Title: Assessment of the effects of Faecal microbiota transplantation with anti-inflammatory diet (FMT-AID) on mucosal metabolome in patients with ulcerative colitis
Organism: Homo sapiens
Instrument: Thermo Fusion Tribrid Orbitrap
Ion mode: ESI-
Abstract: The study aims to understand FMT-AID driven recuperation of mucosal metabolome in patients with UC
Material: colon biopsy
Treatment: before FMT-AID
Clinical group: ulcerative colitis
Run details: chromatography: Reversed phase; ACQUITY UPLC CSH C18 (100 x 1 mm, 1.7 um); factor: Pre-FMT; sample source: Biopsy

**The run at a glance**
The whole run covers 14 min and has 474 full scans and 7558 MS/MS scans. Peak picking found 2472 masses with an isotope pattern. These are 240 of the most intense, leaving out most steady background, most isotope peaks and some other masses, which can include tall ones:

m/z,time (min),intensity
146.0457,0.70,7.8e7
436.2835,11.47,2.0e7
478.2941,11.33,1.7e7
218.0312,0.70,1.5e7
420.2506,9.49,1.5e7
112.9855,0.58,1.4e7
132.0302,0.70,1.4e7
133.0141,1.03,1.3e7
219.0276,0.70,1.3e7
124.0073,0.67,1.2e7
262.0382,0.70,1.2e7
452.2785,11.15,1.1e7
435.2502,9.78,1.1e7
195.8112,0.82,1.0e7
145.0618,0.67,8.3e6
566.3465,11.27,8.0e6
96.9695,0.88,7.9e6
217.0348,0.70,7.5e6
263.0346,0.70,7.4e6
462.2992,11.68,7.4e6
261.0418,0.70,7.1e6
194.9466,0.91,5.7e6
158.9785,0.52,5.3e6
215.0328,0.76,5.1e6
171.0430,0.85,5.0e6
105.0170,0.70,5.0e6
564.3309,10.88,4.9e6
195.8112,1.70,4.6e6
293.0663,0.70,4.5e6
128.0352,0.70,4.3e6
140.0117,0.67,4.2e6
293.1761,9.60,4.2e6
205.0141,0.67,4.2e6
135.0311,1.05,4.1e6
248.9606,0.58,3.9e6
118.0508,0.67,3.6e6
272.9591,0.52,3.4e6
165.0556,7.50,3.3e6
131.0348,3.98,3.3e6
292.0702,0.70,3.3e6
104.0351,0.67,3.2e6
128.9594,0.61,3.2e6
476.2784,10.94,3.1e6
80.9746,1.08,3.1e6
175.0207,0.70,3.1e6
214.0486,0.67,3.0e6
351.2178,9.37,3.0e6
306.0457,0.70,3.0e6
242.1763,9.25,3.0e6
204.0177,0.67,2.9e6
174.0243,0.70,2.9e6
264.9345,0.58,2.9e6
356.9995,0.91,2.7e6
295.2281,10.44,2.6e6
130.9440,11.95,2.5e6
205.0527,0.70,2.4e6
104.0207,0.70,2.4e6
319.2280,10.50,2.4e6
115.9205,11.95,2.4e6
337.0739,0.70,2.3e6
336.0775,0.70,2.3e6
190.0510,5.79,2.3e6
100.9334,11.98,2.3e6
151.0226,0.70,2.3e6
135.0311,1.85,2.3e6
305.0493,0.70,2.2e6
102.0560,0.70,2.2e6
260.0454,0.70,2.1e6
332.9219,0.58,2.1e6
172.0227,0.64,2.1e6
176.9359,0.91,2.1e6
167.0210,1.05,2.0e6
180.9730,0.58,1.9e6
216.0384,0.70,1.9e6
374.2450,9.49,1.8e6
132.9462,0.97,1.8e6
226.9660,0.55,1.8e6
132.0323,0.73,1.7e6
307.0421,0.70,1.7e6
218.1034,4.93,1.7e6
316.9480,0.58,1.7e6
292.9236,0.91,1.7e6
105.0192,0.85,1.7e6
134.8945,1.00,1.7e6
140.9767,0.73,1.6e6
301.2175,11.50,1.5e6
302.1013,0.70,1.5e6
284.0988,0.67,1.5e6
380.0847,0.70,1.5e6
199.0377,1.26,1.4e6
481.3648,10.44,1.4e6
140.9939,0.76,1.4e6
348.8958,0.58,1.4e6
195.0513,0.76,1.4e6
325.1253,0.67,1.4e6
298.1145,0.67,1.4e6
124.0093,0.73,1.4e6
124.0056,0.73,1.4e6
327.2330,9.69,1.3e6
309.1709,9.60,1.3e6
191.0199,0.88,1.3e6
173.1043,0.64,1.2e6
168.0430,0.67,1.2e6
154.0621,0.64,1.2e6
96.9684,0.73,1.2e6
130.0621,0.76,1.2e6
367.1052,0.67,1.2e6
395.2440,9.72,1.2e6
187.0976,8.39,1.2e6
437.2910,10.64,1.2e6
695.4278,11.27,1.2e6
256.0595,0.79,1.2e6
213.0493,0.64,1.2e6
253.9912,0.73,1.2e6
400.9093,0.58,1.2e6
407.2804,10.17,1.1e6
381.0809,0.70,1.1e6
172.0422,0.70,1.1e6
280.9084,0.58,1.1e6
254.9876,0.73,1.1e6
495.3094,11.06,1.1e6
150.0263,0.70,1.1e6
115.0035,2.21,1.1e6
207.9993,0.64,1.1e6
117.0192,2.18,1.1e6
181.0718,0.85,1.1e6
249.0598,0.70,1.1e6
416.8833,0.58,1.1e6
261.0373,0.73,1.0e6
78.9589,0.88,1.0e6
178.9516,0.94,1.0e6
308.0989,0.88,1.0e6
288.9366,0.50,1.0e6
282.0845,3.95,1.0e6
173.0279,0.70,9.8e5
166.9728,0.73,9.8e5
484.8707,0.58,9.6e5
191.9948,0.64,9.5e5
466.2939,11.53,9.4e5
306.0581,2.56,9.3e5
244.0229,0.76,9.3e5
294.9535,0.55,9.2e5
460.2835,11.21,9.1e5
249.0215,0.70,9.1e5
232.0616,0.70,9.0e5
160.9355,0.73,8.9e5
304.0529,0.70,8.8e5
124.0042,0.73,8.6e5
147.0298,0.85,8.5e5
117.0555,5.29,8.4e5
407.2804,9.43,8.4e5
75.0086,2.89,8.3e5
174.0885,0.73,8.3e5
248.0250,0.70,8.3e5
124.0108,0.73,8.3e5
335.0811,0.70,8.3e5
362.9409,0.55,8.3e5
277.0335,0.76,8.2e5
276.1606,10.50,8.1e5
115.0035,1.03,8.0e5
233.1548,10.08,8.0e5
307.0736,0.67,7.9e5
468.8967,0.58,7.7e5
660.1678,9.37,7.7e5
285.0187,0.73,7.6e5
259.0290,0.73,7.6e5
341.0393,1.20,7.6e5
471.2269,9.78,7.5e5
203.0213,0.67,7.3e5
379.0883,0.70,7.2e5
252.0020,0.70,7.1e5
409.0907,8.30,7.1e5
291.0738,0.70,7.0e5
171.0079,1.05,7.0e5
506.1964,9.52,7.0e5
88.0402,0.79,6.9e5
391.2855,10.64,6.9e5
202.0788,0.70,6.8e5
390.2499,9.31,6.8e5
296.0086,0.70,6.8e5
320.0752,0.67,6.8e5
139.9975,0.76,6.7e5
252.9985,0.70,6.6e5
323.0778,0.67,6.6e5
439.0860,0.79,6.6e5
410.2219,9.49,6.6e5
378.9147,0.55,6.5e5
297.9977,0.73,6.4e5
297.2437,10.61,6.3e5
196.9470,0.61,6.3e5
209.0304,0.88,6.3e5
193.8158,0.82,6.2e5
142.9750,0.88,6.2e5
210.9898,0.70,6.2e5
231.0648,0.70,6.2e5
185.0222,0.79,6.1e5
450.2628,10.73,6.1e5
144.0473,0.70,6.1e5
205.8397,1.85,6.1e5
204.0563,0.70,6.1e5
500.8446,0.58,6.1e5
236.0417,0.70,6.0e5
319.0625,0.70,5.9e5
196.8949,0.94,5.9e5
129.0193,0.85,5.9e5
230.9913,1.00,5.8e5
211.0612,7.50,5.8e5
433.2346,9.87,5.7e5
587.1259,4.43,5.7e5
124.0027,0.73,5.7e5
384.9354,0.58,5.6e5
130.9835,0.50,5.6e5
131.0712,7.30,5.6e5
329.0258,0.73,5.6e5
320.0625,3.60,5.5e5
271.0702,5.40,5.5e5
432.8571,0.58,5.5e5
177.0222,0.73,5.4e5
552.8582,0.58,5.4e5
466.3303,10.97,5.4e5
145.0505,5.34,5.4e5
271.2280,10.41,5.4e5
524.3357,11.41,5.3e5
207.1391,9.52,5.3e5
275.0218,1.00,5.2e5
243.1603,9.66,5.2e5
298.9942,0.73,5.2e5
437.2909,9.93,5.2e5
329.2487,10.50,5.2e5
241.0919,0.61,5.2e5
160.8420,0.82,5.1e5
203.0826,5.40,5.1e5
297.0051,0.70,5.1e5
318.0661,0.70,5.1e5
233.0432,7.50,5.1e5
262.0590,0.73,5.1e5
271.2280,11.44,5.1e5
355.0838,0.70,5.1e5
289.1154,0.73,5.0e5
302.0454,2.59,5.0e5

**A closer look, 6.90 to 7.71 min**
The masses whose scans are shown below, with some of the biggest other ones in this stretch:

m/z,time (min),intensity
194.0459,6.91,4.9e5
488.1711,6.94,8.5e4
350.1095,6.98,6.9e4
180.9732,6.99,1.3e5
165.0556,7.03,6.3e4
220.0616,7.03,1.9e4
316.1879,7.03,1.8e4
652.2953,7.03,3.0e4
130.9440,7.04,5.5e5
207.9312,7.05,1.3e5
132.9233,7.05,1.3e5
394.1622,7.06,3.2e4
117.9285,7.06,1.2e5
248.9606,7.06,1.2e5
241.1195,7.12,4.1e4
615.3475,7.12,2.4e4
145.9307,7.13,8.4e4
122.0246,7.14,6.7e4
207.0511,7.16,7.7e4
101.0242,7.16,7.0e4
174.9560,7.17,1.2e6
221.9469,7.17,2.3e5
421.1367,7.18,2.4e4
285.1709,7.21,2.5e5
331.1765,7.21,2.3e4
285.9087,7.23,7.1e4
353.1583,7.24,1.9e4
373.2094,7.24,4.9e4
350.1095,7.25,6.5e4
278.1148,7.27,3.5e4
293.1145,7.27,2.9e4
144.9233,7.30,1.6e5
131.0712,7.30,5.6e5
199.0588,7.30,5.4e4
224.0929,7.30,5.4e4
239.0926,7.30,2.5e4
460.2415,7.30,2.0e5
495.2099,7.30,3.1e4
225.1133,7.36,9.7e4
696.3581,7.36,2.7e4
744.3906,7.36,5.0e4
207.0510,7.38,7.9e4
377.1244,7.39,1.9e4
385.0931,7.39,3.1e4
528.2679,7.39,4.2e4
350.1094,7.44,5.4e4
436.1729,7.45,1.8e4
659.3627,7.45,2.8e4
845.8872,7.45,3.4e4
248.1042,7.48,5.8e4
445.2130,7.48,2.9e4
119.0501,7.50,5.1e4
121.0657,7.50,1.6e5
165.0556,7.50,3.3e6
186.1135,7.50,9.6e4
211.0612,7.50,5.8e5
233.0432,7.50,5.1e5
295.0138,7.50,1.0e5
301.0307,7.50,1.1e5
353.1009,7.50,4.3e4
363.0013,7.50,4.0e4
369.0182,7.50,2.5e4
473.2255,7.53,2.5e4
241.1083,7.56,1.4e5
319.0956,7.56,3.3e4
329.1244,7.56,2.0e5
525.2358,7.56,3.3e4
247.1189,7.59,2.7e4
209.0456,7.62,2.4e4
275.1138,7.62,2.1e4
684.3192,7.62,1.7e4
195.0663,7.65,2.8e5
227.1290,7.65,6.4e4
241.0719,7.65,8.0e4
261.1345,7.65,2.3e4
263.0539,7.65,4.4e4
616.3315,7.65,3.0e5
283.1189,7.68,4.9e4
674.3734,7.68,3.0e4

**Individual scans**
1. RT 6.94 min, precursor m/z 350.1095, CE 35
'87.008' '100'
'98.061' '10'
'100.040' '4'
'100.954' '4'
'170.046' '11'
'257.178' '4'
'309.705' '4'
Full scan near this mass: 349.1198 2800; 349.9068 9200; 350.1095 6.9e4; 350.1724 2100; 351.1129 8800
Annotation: C13H20NO10-; most likely C13H21NO10 as [M-H]-. No structure assigned. Likely class: Organooxygen compounds.
Peak formulas, by exact mass:
170.046 C7H8NO4-
98.061 C5H8NO-
87.008 C3H3O3-
Candidates for C13H21NO10 [M-H]-, with the chance of each:
0.47 N-Acetyl-9-O-acetylneuraminic acid, CC(=O)NC1C(O)CC(O)(C(=O)O)OC1C(O)C(O)COC(C)=O
0.10 7-O-Acetyl-N-acetylneuraminic acid, CC(=O)NC1C(O)CC(O)(C(=O)O)OC1C(OC(C)=O)C(O)CO
0.05 CC(=O)NC(C(O)CC(=O)C(=O)O)C(O)C(O)C(O)COC(C)=O
0.04 CC(=O)NC1C(O)CC(O)(C(=O)O)OC1C(O)C(CO)OC(C)=O
0.03 CC(=O)NC1C(OC(C)=O)CC(O)(C(=O)O)OC1C(O)C(O)CO
0.31 other

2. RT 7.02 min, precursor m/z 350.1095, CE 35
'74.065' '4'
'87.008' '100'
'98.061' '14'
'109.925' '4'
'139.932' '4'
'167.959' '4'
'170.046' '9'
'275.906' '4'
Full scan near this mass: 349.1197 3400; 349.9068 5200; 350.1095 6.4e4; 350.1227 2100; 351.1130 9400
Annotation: C13H20NO10-; most likely C13H21NO10 as [M-H]-. No structure assigned. Likely class: Organooxygen compounds.
Peak formulas, by exact mass:
170.046 C7H8NO4-
98.061 C5H8NO-
87.008 C3H3O3-
Candidates for C13H21NO10 [M-H]-, with the chance of each:
0.49 N-Acetyl-9-O-acetylneuraminic acid, CC(=O)NC1C(O)CC(O)(C(=O)O)OC1C(O)C(O)COC(C)=O
0.11 7-O-Acetyl-N-acetylneuraminic acid, CC(=O)NC1C(O)CC(O)(C(=O)O)OC1C(OC(C)=O)C(O)CO
0.06 CC(=O)NC1C(OC(C)=O)CC(O)(C(=O)O)OC1C(O)C(O)CO
0.04 CC(=O)NC1C(O)CC(O)(C(=O)O)OC1C(O)C(CO)OC(C)=O
0.30 other

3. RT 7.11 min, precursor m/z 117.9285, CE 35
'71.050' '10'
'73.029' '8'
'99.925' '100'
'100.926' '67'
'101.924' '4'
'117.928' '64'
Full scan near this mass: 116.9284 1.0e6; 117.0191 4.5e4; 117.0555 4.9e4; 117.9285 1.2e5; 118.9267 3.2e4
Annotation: Reads as inorganic or metal-containing ion.

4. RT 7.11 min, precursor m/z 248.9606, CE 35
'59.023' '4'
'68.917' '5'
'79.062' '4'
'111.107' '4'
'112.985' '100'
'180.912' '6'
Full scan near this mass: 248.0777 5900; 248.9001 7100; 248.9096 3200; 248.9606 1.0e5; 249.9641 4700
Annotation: Reads as inorganic or metal-containing ion. A better scan would help confirm this.

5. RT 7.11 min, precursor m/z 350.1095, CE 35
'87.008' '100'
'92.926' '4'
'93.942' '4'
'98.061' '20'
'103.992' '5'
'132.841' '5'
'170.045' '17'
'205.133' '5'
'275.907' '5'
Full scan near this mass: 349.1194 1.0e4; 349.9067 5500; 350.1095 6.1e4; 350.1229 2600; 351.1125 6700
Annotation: C13H20NO10-; most likely C13H21NO10 as [M-H]-. No structure assigned.
Peak formulas, by exact mass:
170.045 C7H8NO4-
98.061 C5H8NO-
87.008 C3H3O3-
Candidates for C13H21NO10 [M-H]-, with the chance of each:
0.49 N-Acetyl-9-O-acetylneuraminic acid, CC(=O)NC1C(O)CC(O)(C(=O)O)OC1C(O)C(O)COC(C)=O
0.14 7-O-Acetyl-N-acetylneuraminic acid, CC(=O)NC1C(O)CC(O)(C(=O)O)OC1C(OC(C)=O)C(O)CO
0.05 CC(=O)NC1C(O)CC(O)(C(=O)O)OC1C(O)C(CO)OC(C)=O
0.04 CC(=O)NC1C(OC(C)=O)CC(O)(C(=O)O)OC1C(O)C(O)CO
0.28 other

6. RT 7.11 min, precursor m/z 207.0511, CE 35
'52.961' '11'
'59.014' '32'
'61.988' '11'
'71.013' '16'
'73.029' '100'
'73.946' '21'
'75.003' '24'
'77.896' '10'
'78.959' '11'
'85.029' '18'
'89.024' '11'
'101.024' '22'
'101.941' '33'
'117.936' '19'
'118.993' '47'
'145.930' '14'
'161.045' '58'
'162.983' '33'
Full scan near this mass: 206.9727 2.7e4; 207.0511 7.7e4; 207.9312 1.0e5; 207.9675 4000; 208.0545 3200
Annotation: Composition C7H11O7-; not identified further.
Peak formulas, by exact mass:
161.045 C6H9O5- (CH2O2 lost)
101.024 C4H5O3-
89.024 C3H5O3-
85.029 C4H5O2-
73.029 C3H5O2-
71.013 C3H3O2-
59.014 C2H3O2-

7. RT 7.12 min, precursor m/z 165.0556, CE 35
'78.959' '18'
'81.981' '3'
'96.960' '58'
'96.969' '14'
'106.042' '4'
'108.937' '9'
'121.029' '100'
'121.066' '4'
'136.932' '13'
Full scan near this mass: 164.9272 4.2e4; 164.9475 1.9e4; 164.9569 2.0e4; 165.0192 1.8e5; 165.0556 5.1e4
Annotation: Composition C9H9O3-; not identified further. Some main peaks are unassigned, so the spectrum may be mixed. The spectrum may be mixed.

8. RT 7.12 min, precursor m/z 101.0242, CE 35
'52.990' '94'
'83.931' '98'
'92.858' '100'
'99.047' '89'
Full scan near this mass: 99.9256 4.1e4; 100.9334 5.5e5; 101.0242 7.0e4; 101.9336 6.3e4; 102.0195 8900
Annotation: Best ion formula, uncertain: C4H5O3-. May be an in-source fragment. The spectrum may be mixed.

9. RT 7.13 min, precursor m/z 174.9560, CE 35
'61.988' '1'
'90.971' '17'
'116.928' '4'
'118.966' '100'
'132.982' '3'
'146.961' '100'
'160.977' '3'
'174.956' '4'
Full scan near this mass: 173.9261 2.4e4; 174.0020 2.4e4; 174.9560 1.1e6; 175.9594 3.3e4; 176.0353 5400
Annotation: Probably not a sample metabolite as such: calcium adduct ion, CaC3H3O6-.

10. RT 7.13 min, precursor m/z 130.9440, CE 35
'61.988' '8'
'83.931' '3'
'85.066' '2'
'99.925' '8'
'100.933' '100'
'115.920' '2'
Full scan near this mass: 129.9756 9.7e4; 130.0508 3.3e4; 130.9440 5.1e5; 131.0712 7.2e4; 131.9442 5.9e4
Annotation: Reads as inorganic or metal-containing ion.

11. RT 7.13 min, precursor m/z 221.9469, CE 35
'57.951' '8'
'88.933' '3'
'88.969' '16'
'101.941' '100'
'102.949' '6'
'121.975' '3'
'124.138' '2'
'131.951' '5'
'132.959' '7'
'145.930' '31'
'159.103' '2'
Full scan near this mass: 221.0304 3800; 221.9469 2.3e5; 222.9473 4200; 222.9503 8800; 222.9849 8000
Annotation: Reads as inorganic or metal-containing ion.

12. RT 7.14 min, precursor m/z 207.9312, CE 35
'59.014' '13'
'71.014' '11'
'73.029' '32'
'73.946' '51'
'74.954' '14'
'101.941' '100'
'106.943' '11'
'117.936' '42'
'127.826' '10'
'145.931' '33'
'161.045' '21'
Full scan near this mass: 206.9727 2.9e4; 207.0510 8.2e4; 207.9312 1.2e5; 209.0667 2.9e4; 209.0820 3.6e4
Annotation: Reads as inorganic or metal-containing ion.

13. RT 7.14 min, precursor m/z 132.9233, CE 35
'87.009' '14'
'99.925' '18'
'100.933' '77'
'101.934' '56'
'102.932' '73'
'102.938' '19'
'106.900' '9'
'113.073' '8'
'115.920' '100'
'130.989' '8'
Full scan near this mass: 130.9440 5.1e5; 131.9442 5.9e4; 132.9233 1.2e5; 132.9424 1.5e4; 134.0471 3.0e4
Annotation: Reads as inorganic or metal-containing ion.

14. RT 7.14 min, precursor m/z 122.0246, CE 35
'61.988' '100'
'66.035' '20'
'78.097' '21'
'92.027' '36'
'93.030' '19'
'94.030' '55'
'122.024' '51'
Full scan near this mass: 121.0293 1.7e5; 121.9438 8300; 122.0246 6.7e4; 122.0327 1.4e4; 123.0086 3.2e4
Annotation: Best ion formula, uncertain: C6H4NO2-.

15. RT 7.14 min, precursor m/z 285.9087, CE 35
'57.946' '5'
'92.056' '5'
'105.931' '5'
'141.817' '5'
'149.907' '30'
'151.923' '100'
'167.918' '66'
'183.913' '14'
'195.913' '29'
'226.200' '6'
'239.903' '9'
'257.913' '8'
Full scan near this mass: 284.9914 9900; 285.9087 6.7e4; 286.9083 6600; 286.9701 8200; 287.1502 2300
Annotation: Reads as inorganic or metal-containing ion.

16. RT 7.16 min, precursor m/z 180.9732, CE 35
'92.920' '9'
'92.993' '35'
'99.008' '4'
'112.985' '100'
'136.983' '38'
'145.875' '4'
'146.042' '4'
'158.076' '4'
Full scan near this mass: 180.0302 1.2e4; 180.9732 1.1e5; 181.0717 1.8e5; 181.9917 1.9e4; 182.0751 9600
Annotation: Likely Trifluoroacetic acid, O=C(O)C(F)(F)F (C2HF3O2, [M-H+HCOONa]-). Another ion of the same compound would help confirm this. The spectrum may be mixed.
Peak formulas, by exact mass:
136.983 C2HF3NaO2- (CO2 lost)
112.985 C2F3O2- (CHNaO2 lost)

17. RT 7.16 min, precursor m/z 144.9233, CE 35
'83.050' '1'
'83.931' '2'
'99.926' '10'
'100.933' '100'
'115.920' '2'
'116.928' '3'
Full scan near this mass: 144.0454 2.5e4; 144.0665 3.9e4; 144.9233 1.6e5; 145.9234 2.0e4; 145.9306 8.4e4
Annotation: Reads as inorganic or metal-containing ion.

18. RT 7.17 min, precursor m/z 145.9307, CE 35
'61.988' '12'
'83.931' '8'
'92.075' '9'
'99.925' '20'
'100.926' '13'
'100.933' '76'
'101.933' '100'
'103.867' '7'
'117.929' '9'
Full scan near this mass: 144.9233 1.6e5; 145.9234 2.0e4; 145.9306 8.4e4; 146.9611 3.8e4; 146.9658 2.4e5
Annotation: Reads as inorganic or metal-containing ion.

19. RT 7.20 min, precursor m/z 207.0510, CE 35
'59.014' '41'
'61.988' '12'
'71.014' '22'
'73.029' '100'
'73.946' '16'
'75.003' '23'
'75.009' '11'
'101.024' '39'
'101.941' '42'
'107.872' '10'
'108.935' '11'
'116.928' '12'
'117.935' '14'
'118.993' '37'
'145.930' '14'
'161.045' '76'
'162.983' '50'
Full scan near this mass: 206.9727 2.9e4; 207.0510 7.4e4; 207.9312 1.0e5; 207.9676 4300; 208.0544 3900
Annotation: Composition C7H11O7-; not identified further.
Peak formulas, by exact mass:
161.045 C6H9O5- (CH2O2 lost)
101.024 C4H5O3-
75.009 C2H3O3-
73.029 C3H5O2-
71.014 C3H3O2-
59.014 C2H3O2-

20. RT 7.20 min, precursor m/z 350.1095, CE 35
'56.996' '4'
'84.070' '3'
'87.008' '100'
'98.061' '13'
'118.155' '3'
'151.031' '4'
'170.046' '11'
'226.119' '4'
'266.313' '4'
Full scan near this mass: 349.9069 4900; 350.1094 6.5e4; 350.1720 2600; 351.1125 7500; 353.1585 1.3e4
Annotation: C13H20NO10-; most likely C13H21NO10 as [M-H]-. No structure assigned.
Peak formulas, by exact mass:
170.046 C7H8NO4-
98.061 C5H8NO-
87.008 C3H3O3-
Candidates for C13H21NO10 [M-H]-, with the chance of each:
0.47 N-Acetyl-9-O-acetylneuraminic acid, CC(=O)NC1C(O)CC(O)(C(=O)O)OC1C(O)C(O)COC(C)=O
0.10 7-O-Acetyl-N-acetylneuraminic acid, CC(=O)NC1C(O)CC(O)(C(=O)O)OC1C(OC(C)=O)C(O)CO
0.05 CC(=O)NC(C(O)CC(=O)C(=O)O)C(O)C(O)C(O)COC(C)=O
0.04 CC(=O)NC1C(O)CC(O)(C(=O)O)OC1C(O)C(CO)OC(C)=O
0.03 CC(=O)NC1C(OC(C)=O)CC(O)(C(=O)O)OC1C(O)C(O)CO
0.31 other

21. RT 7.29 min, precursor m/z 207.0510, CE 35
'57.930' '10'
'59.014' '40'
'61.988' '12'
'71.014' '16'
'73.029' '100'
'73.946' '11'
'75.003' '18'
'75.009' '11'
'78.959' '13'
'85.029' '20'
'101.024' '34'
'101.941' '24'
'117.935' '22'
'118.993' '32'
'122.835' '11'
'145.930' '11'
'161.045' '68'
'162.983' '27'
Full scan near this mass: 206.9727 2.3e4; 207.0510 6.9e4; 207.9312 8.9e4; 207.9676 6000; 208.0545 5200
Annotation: Composition C7H11O7-; not identified further.
Peak formulas, by exact mass:
161.045 C6H9O5- (CH2O2 lost)
101.024 C4H5O3-
85.029 C4H5O2-
75.009 C2H3O3-
73.029 C3H5O2-
71.014 C3H3O2-
59.014 C2H3O2-

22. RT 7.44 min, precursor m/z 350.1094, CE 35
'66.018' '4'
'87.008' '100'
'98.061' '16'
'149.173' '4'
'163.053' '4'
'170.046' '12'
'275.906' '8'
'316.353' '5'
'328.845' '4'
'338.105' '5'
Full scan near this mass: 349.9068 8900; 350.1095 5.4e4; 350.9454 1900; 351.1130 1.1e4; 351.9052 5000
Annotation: C13H20NO10-; most likely C13H21NO10 as [M-H]-. No structure assigned.
Peak formulas, by exact mass:
170.046 C7H8NO4-
98.061 C5H8NO-
87.008 C3H3O3-
Candidates for C13H21NO10 [M-H]-, with the chance of each:
0.49 N-Acetyl-9-O-acetylneuraminic acid, CC(=O)NC1C(O)CC(O)(C(=O)O)OC1C(O)C(O)COC(C)=O
0.14 7-O-Acetyl-N-acetylneuraminic acid, CC(=O)NC1C(O)CC(O)(C(=O)O)OC1C(OC(C)=O)C(O)CO
0.05 CC(=O)NC1C(O)CC(O)(C(=O)O)OC1C(O)C(CO)OC(C)=O
0.04 CC(=O)NC1C(OC(C)=O)CC(O)(C(=O)O)OC1C(O)C(O)CO
0.28 other

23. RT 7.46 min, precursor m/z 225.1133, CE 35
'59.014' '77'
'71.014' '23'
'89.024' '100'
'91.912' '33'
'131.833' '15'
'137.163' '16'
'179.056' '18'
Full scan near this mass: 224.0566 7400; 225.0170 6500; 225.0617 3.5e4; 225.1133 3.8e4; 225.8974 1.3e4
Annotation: Composition C12H17O4-; not identified further.
Peak formulas, by exact mass:
89.024 C3H5O3-
71.014 C3H3O2-
59.014 C2H3O2-

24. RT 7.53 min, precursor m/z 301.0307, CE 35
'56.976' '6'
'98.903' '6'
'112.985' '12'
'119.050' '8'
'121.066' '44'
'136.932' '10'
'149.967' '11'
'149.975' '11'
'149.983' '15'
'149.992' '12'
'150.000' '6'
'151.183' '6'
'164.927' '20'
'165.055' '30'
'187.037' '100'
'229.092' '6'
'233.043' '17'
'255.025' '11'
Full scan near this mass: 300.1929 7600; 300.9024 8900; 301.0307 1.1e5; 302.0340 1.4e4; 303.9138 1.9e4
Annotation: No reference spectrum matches. Formula: undetermined. Losses from the precursor: CH2O2 to 255.025.

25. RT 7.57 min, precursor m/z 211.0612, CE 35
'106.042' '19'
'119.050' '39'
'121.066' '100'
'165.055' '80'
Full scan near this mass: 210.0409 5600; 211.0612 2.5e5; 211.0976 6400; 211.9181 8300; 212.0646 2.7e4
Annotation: Composition C10H11O5-; not identified further.
Peak formulas, by exact mass:
165.055 C9H9O3- (CH2O2 lost)
121.066 C8H9O- (C2H2O4 lost)
119.050 C8H7O- (C2H4O4 lost)
106.042 C7H6O-•

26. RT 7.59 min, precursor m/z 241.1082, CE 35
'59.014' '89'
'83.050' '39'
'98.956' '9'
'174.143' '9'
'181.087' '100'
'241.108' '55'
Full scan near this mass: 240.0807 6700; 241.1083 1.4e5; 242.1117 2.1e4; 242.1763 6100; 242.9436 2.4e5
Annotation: Composition C12H17O5-; not identified further.
Peak formulas, by exact mass:
241.108 precursor
181.087 C10H13O3- (C2H4O2 lost)
83.050 C5H7O-
59.014 C2H3O2-

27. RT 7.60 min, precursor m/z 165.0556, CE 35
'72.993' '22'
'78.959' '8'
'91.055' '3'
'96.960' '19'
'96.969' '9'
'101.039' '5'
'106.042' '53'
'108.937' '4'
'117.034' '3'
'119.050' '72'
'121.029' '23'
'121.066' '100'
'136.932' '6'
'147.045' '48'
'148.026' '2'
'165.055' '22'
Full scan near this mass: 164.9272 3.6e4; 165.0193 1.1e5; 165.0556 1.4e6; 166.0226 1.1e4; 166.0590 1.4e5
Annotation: Elutes with scan 25, and together they fit one molecule, C9H10O3, as [M+HCOO]- there and [M-H]- here. That would make the ion C9H9O3-.
Peak formulas, by exact mass:
165.055 precursor
147.045 C9H7O2- (H2O lost)
121.066 C8H9O- (CO2 lost)
121.029 C7H5O2- (C2H4O lost)
119.050 C8H7O- (CH2O2 lost)
106.042 C7H6O-•
101.039 C8H5- (CH2O2 + H2O lost)
72.993 C2HO3- (C7H8 lost)

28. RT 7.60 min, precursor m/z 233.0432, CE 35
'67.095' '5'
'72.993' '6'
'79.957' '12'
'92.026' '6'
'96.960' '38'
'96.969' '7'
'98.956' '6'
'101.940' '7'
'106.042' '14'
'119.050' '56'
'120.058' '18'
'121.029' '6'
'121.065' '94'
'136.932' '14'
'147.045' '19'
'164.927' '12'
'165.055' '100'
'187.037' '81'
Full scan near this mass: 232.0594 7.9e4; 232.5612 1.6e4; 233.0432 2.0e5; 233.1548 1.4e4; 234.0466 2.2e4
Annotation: Elutes with scan 25, and together they fit one molecule, C9H10O3, as [M+HCOO]- there and [M-H+HCOONa]- here. The ion is then C10H10NaO5-.
Peak formulas, by exact mass:
187.037 C9H8NaO3- (CH2O2 lost)
165.055 C9H9O3- (CHNaO2 lost)
147.045 C9H7O2- (CH3NaO3 lost)
121.065 C8H9O-
121.029 C7H5O2-
120.058 C8H8O-•
119.050 C8H7O-
106.042 C7H6O-•
72.993 C2HO3-

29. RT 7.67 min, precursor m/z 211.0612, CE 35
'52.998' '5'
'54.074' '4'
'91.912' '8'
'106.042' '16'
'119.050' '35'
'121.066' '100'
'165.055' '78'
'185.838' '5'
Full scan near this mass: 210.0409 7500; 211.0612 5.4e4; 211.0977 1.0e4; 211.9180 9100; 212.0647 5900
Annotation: Composition C10H11O5-; not identified further. Likely class: Phenylpropanoic acids.
Peak formulas, by exact mass:
165.055 C9H9O3- (CH2O2 lost)
121.066 C8H9O- (C2H2O4 lost)
119.050 C8H7O- (C2H4O4 lost)
106.042 C7H6O-•

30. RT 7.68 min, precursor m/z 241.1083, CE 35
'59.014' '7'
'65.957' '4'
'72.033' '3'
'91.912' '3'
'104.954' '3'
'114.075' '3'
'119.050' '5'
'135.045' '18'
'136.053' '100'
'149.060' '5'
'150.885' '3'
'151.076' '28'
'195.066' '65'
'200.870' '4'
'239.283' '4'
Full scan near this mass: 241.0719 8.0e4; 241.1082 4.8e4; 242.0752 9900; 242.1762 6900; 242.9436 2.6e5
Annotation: Composition C12H17O5-; not identified further.
Peak formulas, by exact mass:
195.066 C10H11O4- (C2H6O lost)
151.076 C9H11O2- (C3H6O3 lost)
149.060 C9H9O2- (C3H8O3 lost)
136.053 C8H8O2-•
135.045 C8H7O2-
119.050 C8H7O-
59.014 C2H3O2-

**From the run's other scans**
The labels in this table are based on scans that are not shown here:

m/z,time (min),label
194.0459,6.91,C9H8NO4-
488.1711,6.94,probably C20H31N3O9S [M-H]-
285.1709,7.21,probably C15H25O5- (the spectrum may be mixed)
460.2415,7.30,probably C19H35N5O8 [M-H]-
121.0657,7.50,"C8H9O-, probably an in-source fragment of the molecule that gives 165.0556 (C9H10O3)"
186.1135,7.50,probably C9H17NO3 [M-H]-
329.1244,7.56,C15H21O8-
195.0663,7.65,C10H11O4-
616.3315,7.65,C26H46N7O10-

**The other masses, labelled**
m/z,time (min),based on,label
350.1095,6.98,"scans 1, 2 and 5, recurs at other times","probably C13H21NO10 [M-H]- (perhaps background, or a peak's tail)"
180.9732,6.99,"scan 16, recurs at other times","likely Trifluoroacetic acid, C2HF3O2 [M-H+HCOONa]- (the spectrum may be mixed), usually a lab contaminant (perhaps background, or a peak's tail)"
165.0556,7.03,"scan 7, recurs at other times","probably C9H9O3- (the spectrum may be mixed) (perhaps background, or a peak's tail)"
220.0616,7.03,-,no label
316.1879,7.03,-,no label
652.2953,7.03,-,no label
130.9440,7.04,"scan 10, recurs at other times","probably an inorganic or metal-containing ion (perhaps background, or a peak's tail)"
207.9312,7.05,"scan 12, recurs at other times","probably an inorganic or metal-containing ion (perhaps background, or a peak's tail)"
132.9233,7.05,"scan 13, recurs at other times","probably an inorganic or metal-containing ion (perhaps background, or a peak's tail)"
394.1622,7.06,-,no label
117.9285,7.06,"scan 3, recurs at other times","probably an inorganic or metal-containing ion (perhaps background, or a peak's tail)"
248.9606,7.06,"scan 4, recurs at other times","probably an inorganic or metal-containing ion (perhaps background, or a peak's tail)"
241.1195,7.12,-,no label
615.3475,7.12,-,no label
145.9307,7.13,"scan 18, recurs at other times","probably an inorganic or metal-containing ion (perhaps background, or a peak's tail)"
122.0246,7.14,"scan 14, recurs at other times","tentatively C6H4NO2- (perhaps background, or a peak's tail)"
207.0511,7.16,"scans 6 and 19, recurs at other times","C7H11O7- (perhaps background, or a peak's tail)"
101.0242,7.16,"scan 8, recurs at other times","tentatively C4H5O3- (the spectrum may be mixed) (perhaps background, or a peak's tail)"
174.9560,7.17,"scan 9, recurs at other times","probably a calcium adduct ion (perhaps background, or a peak's tail)"
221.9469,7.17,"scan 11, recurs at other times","probably an inorganic or metal-containing ion (perhaps background, or a peak's tail)"
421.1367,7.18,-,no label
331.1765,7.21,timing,probably [M+HCOO]- of the molecule that gives 285.1709 (C15H26O5)
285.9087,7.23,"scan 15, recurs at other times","probably an inorganic or metal-containing ion (perhaps background, or a peak's tail)"
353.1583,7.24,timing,probably [M-H+HCOONa]- of the molecule that gives 285.1709 (C15H26O5)
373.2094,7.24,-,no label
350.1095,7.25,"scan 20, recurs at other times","probably C13H21NO10 [M-H]- (perhaps background, or a peak's tail)"
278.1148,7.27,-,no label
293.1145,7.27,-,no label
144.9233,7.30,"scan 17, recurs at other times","probably an inorganic or metal-containing ion (perhaps background, or a peak's tail)"
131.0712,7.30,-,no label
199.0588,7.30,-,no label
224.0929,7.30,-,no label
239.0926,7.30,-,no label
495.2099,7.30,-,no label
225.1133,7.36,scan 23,C12H17O4-
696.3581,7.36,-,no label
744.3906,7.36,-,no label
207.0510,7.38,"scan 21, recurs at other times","C7H11O7- (perhaps background, or a peak's tail)"
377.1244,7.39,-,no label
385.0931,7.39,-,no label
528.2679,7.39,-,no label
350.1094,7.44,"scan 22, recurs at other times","probably C13H21NO10 [M-H]- (perhaps background, or a peak's tail)"
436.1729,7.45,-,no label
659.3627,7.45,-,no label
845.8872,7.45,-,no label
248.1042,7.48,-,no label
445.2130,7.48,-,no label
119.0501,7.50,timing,probably an in-source fragment of the molecule that gives 165.0556 (C9H10O3)
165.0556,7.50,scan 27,"C9H9O3-, which with 211.0612, 233.0432, 353.1009, 119.0501 and 121.0657 fits [M-H]- of C9H10O3"
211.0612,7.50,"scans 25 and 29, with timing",probably [M+HCOO]- of the molecule that gives 165.0556 (C9H10O3)
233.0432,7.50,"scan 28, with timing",probably [M-H+HCOONa]- of the molecule that gives 165.0556 (C9H10O3)
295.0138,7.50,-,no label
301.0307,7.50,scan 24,no label
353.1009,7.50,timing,probably [2M+Na-2H]- of the molecule that gives 165.0556 (C9H10O3)
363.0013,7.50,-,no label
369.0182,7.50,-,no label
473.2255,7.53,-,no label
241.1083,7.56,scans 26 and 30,C12H17O5-
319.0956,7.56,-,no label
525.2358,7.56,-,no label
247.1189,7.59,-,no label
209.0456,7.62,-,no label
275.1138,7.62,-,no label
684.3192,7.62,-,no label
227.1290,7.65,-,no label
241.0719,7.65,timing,probably [M+HCOO]- of the molecule that gives 195.0663 (C10H12O4)
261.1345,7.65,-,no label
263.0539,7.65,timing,probably [M-H+HCOONa]- of the molecule that gives 195.0663 (C10H12O4)
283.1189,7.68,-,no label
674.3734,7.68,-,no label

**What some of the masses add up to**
- At 7.21 min, 3 masses probably come from one molecule, C15H26O5: 285.1709 [M-H]-, 331.1765 [M+HCOO]- and 353.1583 [M-H+HCOONa]-.
- At 7.50 min, 6 masses probably come from one molecule, C9H10O3: 165.0556 [M-H]-, 211.0612 [M+HCOO]-, 233.0432 [M-H+HCOONa]-, 353.1009 [2M+Na-2H]-, 119.0501 fragment and 121.0657 fragment.
- At 7.65 min, 3 masses probably come from one molecule, C10H12O4: 195.0663 [M-H]-, 241.0719 [M+HCOO]- and 263.0539 [M-H+HCOONa]-.